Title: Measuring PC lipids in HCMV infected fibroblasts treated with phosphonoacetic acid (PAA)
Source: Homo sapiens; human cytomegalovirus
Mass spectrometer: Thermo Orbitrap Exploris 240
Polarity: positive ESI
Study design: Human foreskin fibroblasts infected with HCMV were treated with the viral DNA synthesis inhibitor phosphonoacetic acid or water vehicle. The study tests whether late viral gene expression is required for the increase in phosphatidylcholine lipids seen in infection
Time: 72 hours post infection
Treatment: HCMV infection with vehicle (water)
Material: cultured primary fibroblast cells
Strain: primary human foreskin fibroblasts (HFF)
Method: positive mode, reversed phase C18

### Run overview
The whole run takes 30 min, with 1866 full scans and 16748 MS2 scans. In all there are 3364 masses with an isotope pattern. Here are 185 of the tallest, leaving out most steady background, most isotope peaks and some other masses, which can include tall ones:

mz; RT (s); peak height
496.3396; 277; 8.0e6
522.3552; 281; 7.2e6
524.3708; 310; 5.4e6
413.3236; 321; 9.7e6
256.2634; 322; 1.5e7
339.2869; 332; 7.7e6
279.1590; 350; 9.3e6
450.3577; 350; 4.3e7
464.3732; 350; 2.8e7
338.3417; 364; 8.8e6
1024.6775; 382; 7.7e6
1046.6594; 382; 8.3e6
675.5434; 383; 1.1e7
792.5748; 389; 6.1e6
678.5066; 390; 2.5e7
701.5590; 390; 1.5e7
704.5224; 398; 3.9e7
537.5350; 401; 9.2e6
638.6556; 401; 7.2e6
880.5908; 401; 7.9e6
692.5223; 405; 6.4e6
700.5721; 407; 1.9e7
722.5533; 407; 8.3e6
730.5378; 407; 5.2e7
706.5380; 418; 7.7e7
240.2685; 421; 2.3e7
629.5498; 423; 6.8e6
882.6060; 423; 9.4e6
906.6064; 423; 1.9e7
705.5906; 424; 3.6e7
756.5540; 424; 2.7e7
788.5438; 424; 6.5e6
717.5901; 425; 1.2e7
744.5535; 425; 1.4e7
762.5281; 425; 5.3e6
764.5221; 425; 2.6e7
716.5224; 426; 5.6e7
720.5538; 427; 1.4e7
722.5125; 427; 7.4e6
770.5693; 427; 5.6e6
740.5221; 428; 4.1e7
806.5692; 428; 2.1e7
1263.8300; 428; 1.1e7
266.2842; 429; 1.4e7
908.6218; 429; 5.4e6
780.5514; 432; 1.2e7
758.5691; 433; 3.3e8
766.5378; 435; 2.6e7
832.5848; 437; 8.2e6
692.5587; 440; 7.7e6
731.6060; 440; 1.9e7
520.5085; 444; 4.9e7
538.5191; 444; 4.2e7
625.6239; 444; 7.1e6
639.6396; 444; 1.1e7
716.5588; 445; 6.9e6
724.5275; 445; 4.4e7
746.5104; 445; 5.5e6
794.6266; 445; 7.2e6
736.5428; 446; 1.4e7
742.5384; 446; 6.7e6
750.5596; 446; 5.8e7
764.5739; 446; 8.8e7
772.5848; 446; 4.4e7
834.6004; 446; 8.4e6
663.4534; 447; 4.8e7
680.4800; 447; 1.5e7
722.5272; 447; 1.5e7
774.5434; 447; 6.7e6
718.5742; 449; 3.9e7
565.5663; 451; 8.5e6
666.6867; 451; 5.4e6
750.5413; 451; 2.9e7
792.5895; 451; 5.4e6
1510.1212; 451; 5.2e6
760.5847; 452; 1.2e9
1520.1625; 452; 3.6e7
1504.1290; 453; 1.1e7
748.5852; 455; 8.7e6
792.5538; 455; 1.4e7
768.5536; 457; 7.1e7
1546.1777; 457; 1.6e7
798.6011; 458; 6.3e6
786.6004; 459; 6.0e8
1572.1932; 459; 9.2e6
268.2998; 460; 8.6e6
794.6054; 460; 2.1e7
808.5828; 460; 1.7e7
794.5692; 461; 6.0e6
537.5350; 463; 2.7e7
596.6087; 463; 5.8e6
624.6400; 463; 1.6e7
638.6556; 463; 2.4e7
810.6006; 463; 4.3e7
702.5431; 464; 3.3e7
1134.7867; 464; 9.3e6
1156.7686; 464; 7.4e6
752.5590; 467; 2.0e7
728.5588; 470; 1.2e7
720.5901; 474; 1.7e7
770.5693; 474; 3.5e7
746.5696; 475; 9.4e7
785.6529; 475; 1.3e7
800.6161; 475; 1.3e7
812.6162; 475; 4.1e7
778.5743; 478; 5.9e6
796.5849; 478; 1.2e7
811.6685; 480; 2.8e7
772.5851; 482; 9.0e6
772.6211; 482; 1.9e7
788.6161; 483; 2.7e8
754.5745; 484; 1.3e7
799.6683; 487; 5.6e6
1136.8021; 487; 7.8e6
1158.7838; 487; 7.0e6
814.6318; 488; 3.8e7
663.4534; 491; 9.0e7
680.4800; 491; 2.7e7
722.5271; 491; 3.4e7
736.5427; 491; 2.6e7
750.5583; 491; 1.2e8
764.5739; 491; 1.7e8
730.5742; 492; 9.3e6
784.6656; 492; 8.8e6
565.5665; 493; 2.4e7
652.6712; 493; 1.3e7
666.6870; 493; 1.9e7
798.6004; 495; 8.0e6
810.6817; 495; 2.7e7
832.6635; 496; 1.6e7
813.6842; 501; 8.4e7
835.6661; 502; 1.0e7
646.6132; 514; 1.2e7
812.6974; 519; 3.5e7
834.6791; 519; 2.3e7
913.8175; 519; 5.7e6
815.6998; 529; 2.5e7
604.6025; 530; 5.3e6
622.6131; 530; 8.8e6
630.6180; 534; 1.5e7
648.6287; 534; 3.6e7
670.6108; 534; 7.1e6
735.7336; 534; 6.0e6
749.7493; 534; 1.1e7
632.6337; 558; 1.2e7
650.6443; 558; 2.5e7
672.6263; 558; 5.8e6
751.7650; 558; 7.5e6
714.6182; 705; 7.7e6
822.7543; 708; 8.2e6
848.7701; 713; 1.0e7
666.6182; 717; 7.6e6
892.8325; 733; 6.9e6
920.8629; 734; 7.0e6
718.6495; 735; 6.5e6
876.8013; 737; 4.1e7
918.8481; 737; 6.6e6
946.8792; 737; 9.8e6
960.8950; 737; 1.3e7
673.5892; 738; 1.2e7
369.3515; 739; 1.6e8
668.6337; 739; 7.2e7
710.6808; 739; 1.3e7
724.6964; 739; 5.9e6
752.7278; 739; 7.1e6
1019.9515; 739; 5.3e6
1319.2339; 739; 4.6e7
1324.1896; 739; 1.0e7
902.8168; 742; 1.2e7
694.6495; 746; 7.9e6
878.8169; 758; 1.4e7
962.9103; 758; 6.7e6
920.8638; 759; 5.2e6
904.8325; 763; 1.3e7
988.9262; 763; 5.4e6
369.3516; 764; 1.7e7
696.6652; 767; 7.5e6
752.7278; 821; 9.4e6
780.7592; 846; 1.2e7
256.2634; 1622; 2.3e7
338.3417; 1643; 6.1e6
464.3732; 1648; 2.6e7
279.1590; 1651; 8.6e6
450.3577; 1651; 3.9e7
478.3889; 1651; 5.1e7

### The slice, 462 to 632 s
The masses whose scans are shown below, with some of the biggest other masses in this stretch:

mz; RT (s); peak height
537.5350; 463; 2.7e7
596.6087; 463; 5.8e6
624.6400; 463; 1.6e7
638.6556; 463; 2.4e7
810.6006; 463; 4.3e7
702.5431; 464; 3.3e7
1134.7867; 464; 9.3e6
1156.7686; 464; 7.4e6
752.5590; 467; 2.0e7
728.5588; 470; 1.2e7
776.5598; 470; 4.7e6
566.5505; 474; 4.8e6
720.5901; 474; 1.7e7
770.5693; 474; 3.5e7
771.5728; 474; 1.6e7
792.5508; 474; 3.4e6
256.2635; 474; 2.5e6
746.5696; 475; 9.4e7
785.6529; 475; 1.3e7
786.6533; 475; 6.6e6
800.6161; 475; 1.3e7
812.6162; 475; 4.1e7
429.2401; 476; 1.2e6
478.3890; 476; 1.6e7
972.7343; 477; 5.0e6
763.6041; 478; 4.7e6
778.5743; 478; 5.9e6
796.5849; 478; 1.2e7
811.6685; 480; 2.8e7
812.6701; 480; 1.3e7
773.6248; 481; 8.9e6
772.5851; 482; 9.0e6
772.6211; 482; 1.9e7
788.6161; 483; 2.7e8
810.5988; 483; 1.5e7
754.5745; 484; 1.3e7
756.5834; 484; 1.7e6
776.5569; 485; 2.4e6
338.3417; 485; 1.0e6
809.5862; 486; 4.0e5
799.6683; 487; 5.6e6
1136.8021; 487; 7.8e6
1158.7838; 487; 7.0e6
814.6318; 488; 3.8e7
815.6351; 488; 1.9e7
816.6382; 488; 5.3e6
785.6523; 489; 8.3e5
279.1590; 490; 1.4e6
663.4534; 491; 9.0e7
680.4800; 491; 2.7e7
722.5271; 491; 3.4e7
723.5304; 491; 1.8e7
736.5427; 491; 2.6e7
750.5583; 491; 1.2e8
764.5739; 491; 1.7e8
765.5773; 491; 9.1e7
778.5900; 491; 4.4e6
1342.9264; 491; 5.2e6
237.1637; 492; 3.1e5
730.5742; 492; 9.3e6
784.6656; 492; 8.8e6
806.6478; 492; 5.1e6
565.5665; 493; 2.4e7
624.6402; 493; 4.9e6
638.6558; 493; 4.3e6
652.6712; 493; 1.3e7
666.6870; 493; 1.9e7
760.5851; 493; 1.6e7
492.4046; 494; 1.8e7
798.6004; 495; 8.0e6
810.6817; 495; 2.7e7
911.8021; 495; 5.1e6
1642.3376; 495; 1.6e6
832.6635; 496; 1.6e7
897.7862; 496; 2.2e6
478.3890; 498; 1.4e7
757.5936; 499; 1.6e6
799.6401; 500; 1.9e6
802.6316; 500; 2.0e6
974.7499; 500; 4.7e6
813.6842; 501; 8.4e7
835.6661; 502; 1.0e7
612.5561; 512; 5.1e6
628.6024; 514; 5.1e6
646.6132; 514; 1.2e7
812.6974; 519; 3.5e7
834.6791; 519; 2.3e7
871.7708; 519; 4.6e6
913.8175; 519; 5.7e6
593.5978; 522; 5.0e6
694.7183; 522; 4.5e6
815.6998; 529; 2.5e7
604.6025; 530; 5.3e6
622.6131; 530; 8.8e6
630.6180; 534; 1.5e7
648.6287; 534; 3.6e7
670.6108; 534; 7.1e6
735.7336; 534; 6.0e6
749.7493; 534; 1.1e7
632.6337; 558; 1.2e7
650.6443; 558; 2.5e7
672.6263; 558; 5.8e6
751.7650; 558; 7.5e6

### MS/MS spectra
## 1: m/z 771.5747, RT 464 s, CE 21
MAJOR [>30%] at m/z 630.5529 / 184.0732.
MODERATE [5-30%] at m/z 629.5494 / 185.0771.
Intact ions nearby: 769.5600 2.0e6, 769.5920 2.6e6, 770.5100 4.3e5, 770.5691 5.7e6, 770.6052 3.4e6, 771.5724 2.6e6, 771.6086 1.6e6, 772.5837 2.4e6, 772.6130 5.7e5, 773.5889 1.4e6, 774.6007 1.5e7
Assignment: Best ion formula, uncertain: C43H81NO8P+. What was isolated is the M+1 isotope of that ion.

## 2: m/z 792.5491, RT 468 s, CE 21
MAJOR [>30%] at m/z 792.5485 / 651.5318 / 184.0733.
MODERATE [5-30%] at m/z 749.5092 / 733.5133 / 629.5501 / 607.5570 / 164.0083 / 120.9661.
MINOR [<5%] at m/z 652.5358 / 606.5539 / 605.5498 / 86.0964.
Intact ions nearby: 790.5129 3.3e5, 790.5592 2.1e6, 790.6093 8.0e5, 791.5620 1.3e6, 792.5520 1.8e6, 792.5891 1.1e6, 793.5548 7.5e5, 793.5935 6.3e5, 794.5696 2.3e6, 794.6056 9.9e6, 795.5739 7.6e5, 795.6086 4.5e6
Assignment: Best ion formula, uncertain: C43H80NNaO8P+.

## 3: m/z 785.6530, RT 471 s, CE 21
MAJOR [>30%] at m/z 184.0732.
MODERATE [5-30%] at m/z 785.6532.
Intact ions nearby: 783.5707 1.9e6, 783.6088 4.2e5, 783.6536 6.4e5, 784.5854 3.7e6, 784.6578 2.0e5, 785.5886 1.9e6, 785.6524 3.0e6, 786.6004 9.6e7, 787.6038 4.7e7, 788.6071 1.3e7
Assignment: Probably SM 40:2;O2, C45H89N2O6P, as [M+H]+.

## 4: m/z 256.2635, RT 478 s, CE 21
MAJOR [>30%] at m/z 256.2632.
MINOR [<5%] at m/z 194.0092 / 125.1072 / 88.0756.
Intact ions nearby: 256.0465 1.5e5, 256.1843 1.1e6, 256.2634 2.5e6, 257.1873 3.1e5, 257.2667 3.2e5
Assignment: Best ion formula, uncertain: C16H34NO+. A better scan would help confirm this.

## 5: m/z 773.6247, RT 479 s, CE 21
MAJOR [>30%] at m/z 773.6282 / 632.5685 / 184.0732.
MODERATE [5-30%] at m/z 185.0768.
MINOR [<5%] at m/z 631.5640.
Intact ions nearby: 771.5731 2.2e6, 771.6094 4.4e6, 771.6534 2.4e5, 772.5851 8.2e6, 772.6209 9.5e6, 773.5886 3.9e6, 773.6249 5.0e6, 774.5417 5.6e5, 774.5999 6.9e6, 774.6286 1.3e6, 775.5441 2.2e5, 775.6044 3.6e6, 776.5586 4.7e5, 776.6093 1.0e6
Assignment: Probably PC O-36:2, C44H86NO7P, as [M+H]+. What was isolated is the M+1 isotope of that ion.

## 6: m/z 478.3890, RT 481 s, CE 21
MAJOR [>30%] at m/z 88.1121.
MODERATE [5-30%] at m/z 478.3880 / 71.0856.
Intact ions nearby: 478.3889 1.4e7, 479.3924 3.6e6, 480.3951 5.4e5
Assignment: Best ion formula, uncertain: C29H52NO4+.

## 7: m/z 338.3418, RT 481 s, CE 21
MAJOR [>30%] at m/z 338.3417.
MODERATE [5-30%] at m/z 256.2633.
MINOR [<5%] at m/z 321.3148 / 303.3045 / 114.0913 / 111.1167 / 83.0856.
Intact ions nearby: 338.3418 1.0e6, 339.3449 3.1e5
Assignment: Precursor loses NH3 to 321.3148. C22H44NO+; most likely C22H43NO as [M+H]+. No structure assigned.
Candidates for C22H43NO [M+H]+, with the chance of each:
- 11% N-cyclohexylhexadecanamide, CCCCCCCCCCCCCCCC(=O)NC1CCCCC1
- 89% something else

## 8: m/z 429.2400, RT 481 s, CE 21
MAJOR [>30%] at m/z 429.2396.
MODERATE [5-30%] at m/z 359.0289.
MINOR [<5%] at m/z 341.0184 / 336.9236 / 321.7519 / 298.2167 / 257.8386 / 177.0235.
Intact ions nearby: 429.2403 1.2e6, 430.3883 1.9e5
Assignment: Reads as siloxane background ion. A better scan would help confirm this.

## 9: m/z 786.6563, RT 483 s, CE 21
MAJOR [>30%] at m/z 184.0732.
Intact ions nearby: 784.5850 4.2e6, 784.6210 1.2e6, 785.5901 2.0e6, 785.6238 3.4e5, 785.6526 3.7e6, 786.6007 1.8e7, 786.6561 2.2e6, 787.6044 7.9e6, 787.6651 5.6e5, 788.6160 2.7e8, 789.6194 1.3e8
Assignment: Probably SM 40:2;O2, C45H89N2O6P, as [M+H]+. What was isolated is the M+1 isotope of that ion. The spectrum may be mixed.

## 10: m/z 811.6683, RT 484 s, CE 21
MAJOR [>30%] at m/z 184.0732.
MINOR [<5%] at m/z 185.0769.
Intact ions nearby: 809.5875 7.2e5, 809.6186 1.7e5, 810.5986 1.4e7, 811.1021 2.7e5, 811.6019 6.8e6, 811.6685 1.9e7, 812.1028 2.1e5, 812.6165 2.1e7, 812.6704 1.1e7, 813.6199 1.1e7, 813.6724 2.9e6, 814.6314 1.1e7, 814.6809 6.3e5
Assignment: Tentatively the lipid SM 42:3;O2 (C47H91N2O6P, [M+H]+).

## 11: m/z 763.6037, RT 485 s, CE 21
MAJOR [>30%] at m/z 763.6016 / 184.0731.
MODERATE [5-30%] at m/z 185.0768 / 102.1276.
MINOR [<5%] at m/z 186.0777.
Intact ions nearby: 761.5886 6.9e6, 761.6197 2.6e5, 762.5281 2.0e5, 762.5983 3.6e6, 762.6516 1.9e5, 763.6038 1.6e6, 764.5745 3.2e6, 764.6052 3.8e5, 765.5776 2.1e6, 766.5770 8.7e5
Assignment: Tentatively the lipid PC 34:0 (C42H84NO8P, [M+H]+). What was isolated is the M+1 isotope of that ion.

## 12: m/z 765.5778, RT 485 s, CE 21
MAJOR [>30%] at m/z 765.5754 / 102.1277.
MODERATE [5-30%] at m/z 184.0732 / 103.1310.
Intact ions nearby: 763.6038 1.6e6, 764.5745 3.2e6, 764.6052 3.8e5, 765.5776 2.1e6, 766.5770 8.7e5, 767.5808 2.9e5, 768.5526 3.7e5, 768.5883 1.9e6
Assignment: Best ion formula, uncertain: C43H83NaO7P+. Another ion of the same compound would help confirm this. Much of the strong signal is not assigned to this ion.

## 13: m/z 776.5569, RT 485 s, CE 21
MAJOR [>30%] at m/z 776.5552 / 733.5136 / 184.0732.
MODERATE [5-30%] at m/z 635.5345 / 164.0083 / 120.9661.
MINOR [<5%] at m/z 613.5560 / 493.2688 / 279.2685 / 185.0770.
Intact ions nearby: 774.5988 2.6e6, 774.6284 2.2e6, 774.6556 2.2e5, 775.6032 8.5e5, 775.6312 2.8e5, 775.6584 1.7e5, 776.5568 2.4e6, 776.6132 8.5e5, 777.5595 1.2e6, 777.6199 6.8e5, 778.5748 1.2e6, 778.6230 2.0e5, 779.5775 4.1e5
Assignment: Best ion formula, uncertain: C43H80NNaO7P+.

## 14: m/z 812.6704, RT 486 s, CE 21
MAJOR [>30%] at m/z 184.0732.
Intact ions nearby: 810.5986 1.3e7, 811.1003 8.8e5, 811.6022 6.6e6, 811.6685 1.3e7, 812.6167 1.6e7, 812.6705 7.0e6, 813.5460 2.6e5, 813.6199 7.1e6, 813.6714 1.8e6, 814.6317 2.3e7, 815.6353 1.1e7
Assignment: Probably SM 42:3;O2, C47H91N2O6P, as [M+H]+. What was isolated is the M+1 isotope of that ion. The spectrum may be mixed.

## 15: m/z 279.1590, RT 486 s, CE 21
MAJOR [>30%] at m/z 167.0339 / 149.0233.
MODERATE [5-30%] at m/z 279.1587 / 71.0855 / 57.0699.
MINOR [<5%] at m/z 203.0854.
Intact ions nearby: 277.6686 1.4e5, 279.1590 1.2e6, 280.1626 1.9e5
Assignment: Tentatively MEHP, CCCCC(CC)COC(=O)c1ccccc1C(=O)O (C16H22O4, [M+H]+).
Candidates for C16H22O4 [M+H]+, with the chance of each:
- 67% MEHP, CCCCC(CC)COC(=O)c1ccccc1C(=O)O
- 4% Octyl hydrogen phthalate, CCCCCCCCOC(=O)c1ccccc1C(=O)O
- 29% something else

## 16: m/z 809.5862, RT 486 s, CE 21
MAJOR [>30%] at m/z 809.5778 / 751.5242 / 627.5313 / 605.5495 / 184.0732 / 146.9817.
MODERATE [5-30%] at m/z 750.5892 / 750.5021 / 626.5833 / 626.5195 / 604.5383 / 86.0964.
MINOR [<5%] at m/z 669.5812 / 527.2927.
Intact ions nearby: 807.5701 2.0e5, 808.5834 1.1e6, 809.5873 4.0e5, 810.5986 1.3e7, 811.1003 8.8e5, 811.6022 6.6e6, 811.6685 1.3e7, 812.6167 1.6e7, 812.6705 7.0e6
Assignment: Best ion formula, uncertain: C46H83NO8P+. What was isolated is the M+1 isotope of that ion.

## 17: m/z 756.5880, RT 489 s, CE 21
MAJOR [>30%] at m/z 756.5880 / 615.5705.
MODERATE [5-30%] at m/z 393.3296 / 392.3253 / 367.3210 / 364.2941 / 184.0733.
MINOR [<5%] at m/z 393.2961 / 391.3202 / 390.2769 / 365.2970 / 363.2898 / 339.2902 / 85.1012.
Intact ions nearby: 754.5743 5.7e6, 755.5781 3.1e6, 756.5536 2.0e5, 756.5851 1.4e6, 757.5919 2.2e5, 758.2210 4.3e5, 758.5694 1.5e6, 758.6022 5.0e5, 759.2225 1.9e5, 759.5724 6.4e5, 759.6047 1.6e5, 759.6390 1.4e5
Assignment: Best ion formula, uncertain: C43H83NO7P+.

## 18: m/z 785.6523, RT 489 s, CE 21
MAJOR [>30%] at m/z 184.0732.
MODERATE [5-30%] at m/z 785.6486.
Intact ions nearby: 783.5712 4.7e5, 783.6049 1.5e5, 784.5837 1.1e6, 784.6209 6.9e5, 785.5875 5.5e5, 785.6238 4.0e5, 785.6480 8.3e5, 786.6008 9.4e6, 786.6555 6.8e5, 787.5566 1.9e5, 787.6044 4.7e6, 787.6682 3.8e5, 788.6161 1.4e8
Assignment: Probably SM 40:2;O2, C45H89N2O6P, as [M+H]+. The spectrum may be mixed.

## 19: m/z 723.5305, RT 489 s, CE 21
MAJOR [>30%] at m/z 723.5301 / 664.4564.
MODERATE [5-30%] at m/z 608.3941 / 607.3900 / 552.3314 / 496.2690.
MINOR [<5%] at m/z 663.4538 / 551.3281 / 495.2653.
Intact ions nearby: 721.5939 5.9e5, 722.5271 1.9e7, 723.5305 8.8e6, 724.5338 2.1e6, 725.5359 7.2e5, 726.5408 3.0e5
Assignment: Best ion formula, uncertain: C40H77NaO7P+. Another ion of the same compound would help confirm this.

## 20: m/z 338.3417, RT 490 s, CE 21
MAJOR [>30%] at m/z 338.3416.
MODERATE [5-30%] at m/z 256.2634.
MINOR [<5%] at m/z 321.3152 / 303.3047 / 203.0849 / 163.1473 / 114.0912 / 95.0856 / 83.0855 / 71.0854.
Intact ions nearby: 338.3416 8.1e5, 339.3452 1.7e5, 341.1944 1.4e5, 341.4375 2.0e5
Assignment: Precursor loses NH3 to 321.3152, H2O + NH3 to 303.3047. C22H44NO+; most likely C22H43NO as [M+H]+. No structure assigned.

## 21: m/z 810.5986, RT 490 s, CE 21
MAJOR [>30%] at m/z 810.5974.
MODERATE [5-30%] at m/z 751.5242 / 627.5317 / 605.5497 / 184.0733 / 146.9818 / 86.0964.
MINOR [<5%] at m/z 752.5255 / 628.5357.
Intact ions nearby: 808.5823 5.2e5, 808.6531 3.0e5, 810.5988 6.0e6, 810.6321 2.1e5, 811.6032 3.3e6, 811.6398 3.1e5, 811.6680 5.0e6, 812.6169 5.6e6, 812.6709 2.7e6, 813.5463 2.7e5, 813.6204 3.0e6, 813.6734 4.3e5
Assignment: Precursor loses C3H9N to 751.5242. Composition C44H86NNaO8P+; not identified further. A better scan would help confirm this.

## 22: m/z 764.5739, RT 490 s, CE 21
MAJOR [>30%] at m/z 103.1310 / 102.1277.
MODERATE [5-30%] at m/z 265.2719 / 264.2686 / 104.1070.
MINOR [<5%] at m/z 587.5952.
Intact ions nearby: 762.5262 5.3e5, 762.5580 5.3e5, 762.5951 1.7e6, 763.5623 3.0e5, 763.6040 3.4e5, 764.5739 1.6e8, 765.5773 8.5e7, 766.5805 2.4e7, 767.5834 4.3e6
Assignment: Formula: undetermined. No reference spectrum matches.

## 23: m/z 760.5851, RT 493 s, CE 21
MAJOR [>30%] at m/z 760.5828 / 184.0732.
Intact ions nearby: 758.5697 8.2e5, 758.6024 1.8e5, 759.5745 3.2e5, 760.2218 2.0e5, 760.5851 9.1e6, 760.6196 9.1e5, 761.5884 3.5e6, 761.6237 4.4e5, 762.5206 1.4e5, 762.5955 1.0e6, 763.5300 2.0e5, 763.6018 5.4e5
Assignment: C42H83NO8P+; most likely C42H82NO8P as [M+H]+. No structure assigned.

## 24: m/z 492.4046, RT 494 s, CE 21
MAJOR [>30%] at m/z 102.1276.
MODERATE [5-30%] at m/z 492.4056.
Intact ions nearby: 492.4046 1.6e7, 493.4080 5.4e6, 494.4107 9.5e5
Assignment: Tentatively CCCCCCNC(=O)CCC(C)C1CCC2C3C(O)CC4CC(O)CCC4(C)C3CC(O)C12C (C30H53NO4, [M+H]+).
Candidates for C30H53NO4 [M+H]+, with the chance of each:
- 51% CCCCCCNC(=O)CCC(C)C1CCC2C3C(O)CC4CC(O)CCC4(C)C3CC(O)C12C
- 4% CCCCCCNC(=O)CCC(C)C1CCC2C3C(O)C(O)C4CC(O)CCC4(C)C3CCC12C (in silico)
- 45% something else

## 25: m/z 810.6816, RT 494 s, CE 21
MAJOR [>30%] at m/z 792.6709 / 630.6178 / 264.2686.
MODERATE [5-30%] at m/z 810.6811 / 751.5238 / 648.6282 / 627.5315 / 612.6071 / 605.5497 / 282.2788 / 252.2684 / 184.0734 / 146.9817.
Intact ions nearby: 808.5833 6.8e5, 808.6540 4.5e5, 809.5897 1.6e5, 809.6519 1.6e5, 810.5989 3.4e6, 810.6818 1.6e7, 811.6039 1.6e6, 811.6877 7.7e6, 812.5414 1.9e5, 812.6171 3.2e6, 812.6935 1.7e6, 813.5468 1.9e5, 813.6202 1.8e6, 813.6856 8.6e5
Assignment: Fragments are those of a hexosylceramide. Mass fits HexCer 18:1;O2/24:1, C48H91NO8, as [M+H]+.

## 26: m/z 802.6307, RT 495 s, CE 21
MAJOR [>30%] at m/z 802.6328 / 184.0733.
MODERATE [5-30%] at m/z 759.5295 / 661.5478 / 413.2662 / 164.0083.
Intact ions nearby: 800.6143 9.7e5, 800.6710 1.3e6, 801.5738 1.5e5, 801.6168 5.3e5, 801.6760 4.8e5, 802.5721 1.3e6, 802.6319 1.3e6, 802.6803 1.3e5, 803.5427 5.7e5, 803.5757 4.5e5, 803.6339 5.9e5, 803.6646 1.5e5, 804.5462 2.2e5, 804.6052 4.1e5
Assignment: C45H89NO8P+; most likely C45H88NO8P as [M+H]+. No structure assigned. The spectrum may be mixed.

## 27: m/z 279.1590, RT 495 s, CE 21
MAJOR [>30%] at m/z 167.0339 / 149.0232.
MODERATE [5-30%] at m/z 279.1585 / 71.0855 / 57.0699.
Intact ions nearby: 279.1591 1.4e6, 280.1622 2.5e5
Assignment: Tentatively MEHP, CCCCC(CC)COC(=O)c1ccccc1C(=O)O (C16H22O4, [M+H]+).
Candidates for C16H22O4 [M+H]+, with the chance of each:
- 67% MEHP, CCCCC(CC)COC(=O)c1ccccc1C(=O)O
- 4% Octyl hydrogen phthalate, CCCCCCCCOC(=O)c1ccccc1C(=O)O
- 29% something else

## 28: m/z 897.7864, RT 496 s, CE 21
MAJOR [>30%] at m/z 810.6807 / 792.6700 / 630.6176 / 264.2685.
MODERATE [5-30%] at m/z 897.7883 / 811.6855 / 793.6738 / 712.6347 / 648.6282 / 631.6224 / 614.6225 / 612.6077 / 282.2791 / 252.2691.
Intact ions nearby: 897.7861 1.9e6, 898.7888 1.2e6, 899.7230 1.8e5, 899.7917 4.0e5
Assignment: Tentatively the lipid HexCer 47:2;O2 (C53H101NO8, [M+NH4]+).

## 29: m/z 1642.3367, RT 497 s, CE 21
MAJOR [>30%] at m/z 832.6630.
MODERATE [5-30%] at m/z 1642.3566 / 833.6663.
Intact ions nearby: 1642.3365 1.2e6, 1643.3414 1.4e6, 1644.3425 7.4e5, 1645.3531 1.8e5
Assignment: Elutes with scan 25, and together they fit one molecule, C48H91NO8, as [M+H]+ there and [2M+Na]+ here. The ion is then C96H182N2NaO16+.

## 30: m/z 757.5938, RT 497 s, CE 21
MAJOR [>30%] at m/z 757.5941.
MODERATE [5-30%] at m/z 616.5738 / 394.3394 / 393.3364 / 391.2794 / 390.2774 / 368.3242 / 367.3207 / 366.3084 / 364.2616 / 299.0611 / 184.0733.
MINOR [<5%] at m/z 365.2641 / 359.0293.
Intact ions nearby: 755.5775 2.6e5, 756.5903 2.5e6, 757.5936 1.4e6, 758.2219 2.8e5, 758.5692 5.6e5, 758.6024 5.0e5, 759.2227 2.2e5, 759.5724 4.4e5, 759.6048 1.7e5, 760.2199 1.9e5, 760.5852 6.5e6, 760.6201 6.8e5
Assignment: Precursor loses C2H8NO4P to 616.5738. Formula: undetermined. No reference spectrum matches.

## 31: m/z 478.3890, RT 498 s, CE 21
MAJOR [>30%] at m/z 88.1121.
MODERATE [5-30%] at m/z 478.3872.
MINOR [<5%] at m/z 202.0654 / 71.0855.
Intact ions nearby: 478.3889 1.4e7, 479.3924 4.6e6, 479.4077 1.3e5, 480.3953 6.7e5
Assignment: Best ion formula, uncertain: C29H52NO4+.

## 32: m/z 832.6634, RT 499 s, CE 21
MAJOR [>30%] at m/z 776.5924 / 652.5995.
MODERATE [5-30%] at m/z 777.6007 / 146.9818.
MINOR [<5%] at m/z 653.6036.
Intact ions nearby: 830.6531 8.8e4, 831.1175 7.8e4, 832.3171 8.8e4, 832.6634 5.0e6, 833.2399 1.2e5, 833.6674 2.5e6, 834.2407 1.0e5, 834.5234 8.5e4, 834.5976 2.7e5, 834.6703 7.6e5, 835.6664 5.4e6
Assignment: Elutes with scan 25, and together they fit one molecule, C48H91NO8, as [M+H]+ there and [M+Na]+ here. The ion is then C48H91NNaO8+.

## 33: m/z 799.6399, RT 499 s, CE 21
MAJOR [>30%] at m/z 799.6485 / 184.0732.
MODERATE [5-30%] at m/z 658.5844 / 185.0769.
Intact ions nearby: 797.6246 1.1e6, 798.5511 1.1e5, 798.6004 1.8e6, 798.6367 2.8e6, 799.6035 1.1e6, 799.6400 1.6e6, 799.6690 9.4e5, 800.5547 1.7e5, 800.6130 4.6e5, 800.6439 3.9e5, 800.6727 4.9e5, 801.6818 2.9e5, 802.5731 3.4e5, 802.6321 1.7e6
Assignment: [M+H]+ of PC O-38:3, C46H88NO7P. What was isolated is the M+1 isotope of that ion. The spectrum may be mixed.

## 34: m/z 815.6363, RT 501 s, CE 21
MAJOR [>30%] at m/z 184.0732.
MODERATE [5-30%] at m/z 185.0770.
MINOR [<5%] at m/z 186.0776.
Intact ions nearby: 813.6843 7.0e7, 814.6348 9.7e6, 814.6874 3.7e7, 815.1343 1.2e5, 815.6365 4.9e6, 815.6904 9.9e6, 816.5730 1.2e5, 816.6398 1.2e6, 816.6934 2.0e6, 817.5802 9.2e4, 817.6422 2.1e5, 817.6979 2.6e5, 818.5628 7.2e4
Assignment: Probably PC 38:2, C46H88NO8P, as [M+H]+. What was isolated is the M+1 isotope of that ion. The spectrum may be mixed.

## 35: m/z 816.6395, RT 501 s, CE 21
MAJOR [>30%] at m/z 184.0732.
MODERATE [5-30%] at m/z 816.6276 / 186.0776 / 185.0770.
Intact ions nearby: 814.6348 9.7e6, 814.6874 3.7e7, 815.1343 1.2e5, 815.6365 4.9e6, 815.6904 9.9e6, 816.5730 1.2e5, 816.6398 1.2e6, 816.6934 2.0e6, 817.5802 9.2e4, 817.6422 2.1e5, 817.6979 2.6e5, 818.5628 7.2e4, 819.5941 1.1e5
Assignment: Probably PC 38:2, C46H88NO8P, as [M+H]+. What was isolated is the M+2 isotope of that ion. The spectrum may be mixed.

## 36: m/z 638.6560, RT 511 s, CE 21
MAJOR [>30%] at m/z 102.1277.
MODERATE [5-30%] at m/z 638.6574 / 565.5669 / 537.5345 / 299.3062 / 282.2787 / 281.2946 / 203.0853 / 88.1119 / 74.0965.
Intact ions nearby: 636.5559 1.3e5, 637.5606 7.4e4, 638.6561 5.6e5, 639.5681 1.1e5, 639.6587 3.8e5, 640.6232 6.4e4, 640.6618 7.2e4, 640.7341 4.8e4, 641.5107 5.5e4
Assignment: Tentative formulas, best first: C40H84N3O2+ 0.49. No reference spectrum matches.

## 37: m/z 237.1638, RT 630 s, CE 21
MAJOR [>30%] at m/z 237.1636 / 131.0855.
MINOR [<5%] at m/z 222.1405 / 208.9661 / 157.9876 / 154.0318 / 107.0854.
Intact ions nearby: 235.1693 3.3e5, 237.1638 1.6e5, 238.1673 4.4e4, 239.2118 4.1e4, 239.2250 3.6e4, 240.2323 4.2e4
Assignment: Composition C18H21+; not identified further. A better scan would help confirm this.

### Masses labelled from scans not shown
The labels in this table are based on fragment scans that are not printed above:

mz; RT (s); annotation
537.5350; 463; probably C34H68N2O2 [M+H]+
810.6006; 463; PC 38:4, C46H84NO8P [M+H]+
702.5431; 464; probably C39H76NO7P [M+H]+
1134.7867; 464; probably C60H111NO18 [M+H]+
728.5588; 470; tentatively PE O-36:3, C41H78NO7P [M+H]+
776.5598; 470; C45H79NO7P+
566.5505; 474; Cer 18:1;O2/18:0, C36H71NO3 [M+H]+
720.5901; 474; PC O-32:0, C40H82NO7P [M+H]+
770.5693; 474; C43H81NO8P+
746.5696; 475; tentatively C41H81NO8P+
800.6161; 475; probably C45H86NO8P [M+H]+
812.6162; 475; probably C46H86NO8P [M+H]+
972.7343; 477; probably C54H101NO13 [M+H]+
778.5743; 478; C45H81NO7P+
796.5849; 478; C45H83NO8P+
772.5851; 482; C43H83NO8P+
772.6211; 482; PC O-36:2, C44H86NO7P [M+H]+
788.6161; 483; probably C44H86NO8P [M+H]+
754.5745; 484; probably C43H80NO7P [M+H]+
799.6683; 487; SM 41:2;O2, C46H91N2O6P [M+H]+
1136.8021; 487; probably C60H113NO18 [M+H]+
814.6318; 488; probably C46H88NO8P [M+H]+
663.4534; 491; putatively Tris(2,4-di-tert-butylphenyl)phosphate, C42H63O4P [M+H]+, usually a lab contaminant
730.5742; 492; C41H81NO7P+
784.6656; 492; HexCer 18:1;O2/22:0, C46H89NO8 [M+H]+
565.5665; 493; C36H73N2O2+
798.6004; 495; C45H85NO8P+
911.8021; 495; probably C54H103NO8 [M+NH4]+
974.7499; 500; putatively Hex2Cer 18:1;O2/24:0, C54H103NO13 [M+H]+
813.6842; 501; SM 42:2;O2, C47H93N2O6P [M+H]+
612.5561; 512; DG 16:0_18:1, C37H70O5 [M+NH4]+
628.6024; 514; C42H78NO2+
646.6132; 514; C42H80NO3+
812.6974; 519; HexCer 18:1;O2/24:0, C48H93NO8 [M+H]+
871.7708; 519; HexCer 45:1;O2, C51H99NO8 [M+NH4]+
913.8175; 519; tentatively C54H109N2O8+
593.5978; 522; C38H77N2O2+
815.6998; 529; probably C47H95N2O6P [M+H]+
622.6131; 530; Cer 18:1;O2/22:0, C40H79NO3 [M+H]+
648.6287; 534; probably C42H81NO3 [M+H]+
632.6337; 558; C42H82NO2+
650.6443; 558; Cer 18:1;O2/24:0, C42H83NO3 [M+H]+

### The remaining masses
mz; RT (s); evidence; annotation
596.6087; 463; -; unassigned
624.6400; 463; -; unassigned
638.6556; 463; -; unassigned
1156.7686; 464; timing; probably [M+Na]+ of the molecule that gives 1134.7867 (C60H111NO18)
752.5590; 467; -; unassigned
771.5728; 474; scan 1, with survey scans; probably an isotope peak of 770.5693
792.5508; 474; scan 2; tentatively C43H80NNaO8P+
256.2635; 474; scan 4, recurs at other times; tentatively C16H34NO+ (perhaps background, or a peak's tail)
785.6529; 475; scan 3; likely SM 40:2;O2, C45H89N2O6P [M+H]+
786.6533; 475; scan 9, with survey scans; probably an isotope peak of 785.6529
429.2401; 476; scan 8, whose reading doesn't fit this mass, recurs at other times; unassigned (perhaps background, or a peak's tail)
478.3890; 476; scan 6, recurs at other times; tentatively C29H52NO4+ (perhaps background, or a peak's tail)
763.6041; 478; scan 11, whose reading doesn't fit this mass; unassigned
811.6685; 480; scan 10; tentatively SM 42:3;O2, C47H91N2O6P [M+H]+
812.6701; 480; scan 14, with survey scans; probably an isotope peak of 811.6685
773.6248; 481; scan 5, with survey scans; probably an isotope peak of 772.6211
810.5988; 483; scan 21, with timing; probably [M+Na]+ of the molecule that gives 788.6161 (C44H86NO8P)
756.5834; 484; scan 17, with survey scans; probably an isotope peak of 754.5745, and not the ion that its scan alone suggests
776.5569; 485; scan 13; tentatively C43H80NNaO7P+
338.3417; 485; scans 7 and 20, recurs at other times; probably C22H43NO [M+H]+ (perhaps background, or a peak's tail)
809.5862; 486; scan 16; perhaps an isotope peak of C46H83NO8P+
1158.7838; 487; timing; probably [M+Na]+ of the molecule that gives 1136.8021 (C60H113NO18)
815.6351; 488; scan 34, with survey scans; probably an isotope peak of 814.6318
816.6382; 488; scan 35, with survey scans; probably an isotope peak of 814.6318
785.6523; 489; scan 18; likely SM 40:2;O2, C45H89N2O6P [M+H]+ (the spectrum may be mixed)
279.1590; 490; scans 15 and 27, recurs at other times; tentatively MEHP, C16H22O4 [M+H]+, usually a lab contaminant (perhaps background, or a peak's tail)
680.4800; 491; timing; probably [M+NH4]+ of the molecule that gives 663.4534 (putatively Tris(2,4-di-tert-butylphenyl)phosphate), usually a lab contaminant
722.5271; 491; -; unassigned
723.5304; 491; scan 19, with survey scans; probably an isotope peak of 722.5271, and not the ion that its scan alone suggests
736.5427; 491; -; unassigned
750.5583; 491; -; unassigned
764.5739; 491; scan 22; unassigned
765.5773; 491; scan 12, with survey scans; probably an isotope peak of 764.5739, and not the ion that its scan alone suggests
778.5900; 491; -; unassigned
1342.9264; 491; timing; probably [2M+NH4]+ of the molecule that gives 663.4534 (putatively Tris(2,4-di-tert-butylphenyl)phosphate), usually a lab contaminant
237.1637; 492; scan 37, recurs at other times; probably C18H21+ (perhaps background, or a peak's tail)
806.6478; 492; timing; probably [M+Na]+ of the molecule that gives 784.6656 (HexCer 18:1;O2/22:0)
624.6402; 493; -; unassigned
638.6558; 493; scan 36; unassigned
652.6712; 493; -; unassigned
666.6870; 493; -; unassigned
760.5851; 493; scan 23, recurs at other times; probably C42H82NO8P [M+H]+ (perhaps background, or a peak's tail)
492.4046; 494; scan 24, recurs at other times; tentatively CCCCCCNC(=O)CCC(C)C1CCC2C3C(O)CC4CC(O)CCC4(C)C3CC(O)C12C, C30H53NO4 [M+H]+ (perhaps background, or a peak's tail)
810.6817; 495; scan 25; HexCer 18:1;O2/24:1, C48H91NO8 [M+H]+
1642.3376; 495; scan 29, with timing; probably [2M+Na]+ of the molecule that gives 810.6817 (HexCer 18:1;O2/24:1)
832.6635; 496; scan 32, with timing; probably [M+Na]+ of the molecule that gives 810.6817 (HexCer 18:1;O2/24:1)
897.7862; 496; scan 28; tentatively HexCer 47:2;O2, C53H101NO8 [M+NH4]+
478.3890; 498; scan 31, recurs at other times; tentatively C29H52NO4+ (perhaps background, or a peak's tail)
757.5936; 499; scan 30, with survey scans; probably an isotope peak of 756.5899
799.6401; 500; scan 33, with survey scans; probably an isotope peak of 798.6367
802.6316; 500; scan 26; probably C45H88NO8P [M+H]+ (the spectrum may be mixed)
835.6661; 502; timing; probably [M+Na]+ of the molecule that gives 813.6842 (SM 42:2;O2)
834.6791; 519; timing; probably [M+Na]+ of the molecule that gives 812.6974 (HexCer 18:1;O2/24:0)
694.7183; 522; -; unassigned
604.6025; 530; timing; probably [M+H-H2O]+ of the molecule that gives 622.6131 (Cer 18:1;O2/22:0)
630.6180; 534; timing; probably [M+H-H2O]+ of the molecule that gives 648.6287 (C42H81NO3)
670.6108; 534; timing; probably [M+Na]+ of the molecule that gives 648.6287 (C42H81NO3)
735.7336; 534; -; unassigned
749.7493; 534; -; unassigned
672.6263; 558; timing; probably [M+Na]+ of the molecule that gives 650.6443 (Cer 18:1;O2/24:0)
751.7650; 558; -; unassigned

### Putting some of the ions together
- At 464 s, 2 masses probably come from one molecule, C60H111NO18: 1134.7867 [M+H]+ and 1156.7686 [M+Na]+.
- At 483 s, 2 masses probably come from one molecule, C44H86NO8P: 788.6161 [M+H]+ and 810.5988 [M+Na]+.
- At 487 s, 2 masses probably come from one molecule, C60H113NO18: 1136.8021 [M+H]+ and 1158.7838 [M+Na]+.
- At 491 s, 3 masses probably come from one molecule, putatively Tris(2,4-di-tert-butylphenyl)phosphate (C42H63O4P), usually a lab contaminant: 663.4534 [M+H]+, 680.4800 [M+NH4]+ and 1342.9264 [2M+NH4]+.
- At 492 s, 2 masses probably come from one molecule, HexCer 18:1;O2/22:0 (C46H89NO8): 784.6656 [M+H]+ and 806.6478 [M+Na]+.
- At 495 s, 3 masses probably come from one molecule, HexCer 18:1;O2/24:1 (C48H91NO8): 810.6817 [M+H]+, 832.6635 [M+Na]+ and 1642.3376 [2M+Na]+.
- At 501 s, 2 masses probably come from one molecule, SM 42:2;O2 (C47H93N2O6P): 813.6842 [M+H]+ and 835.6661 [M+Na]+.
- At 519 s, 2 masses probably come from one molecule, HexCer 18:1;O2/24:0 (C48H93NO8): 812.6974 [M+H]+ and 834.6791 [M+Na]+.
- At 530 s, 2 masses probably come from one molecule, Cer 18:1;O2/22:0 (C40H79NO3): 622.6131 [M+H]+ and 604.6025 [M+H-H2O]+.
- At 534 s, 3 masses probably come from one molecule, C42H81NO3: 648.6287 [M+H]+, 670.6108 [M+Na]+ and 630.6180 [M+H-H2O]+.
- At 558 s, 2 masses probably come from one molecule, Cer 18:1;O2/24:0 (C42H83NO3): 650.6443 [M+H]+ and 672.6263 [M+Na]+.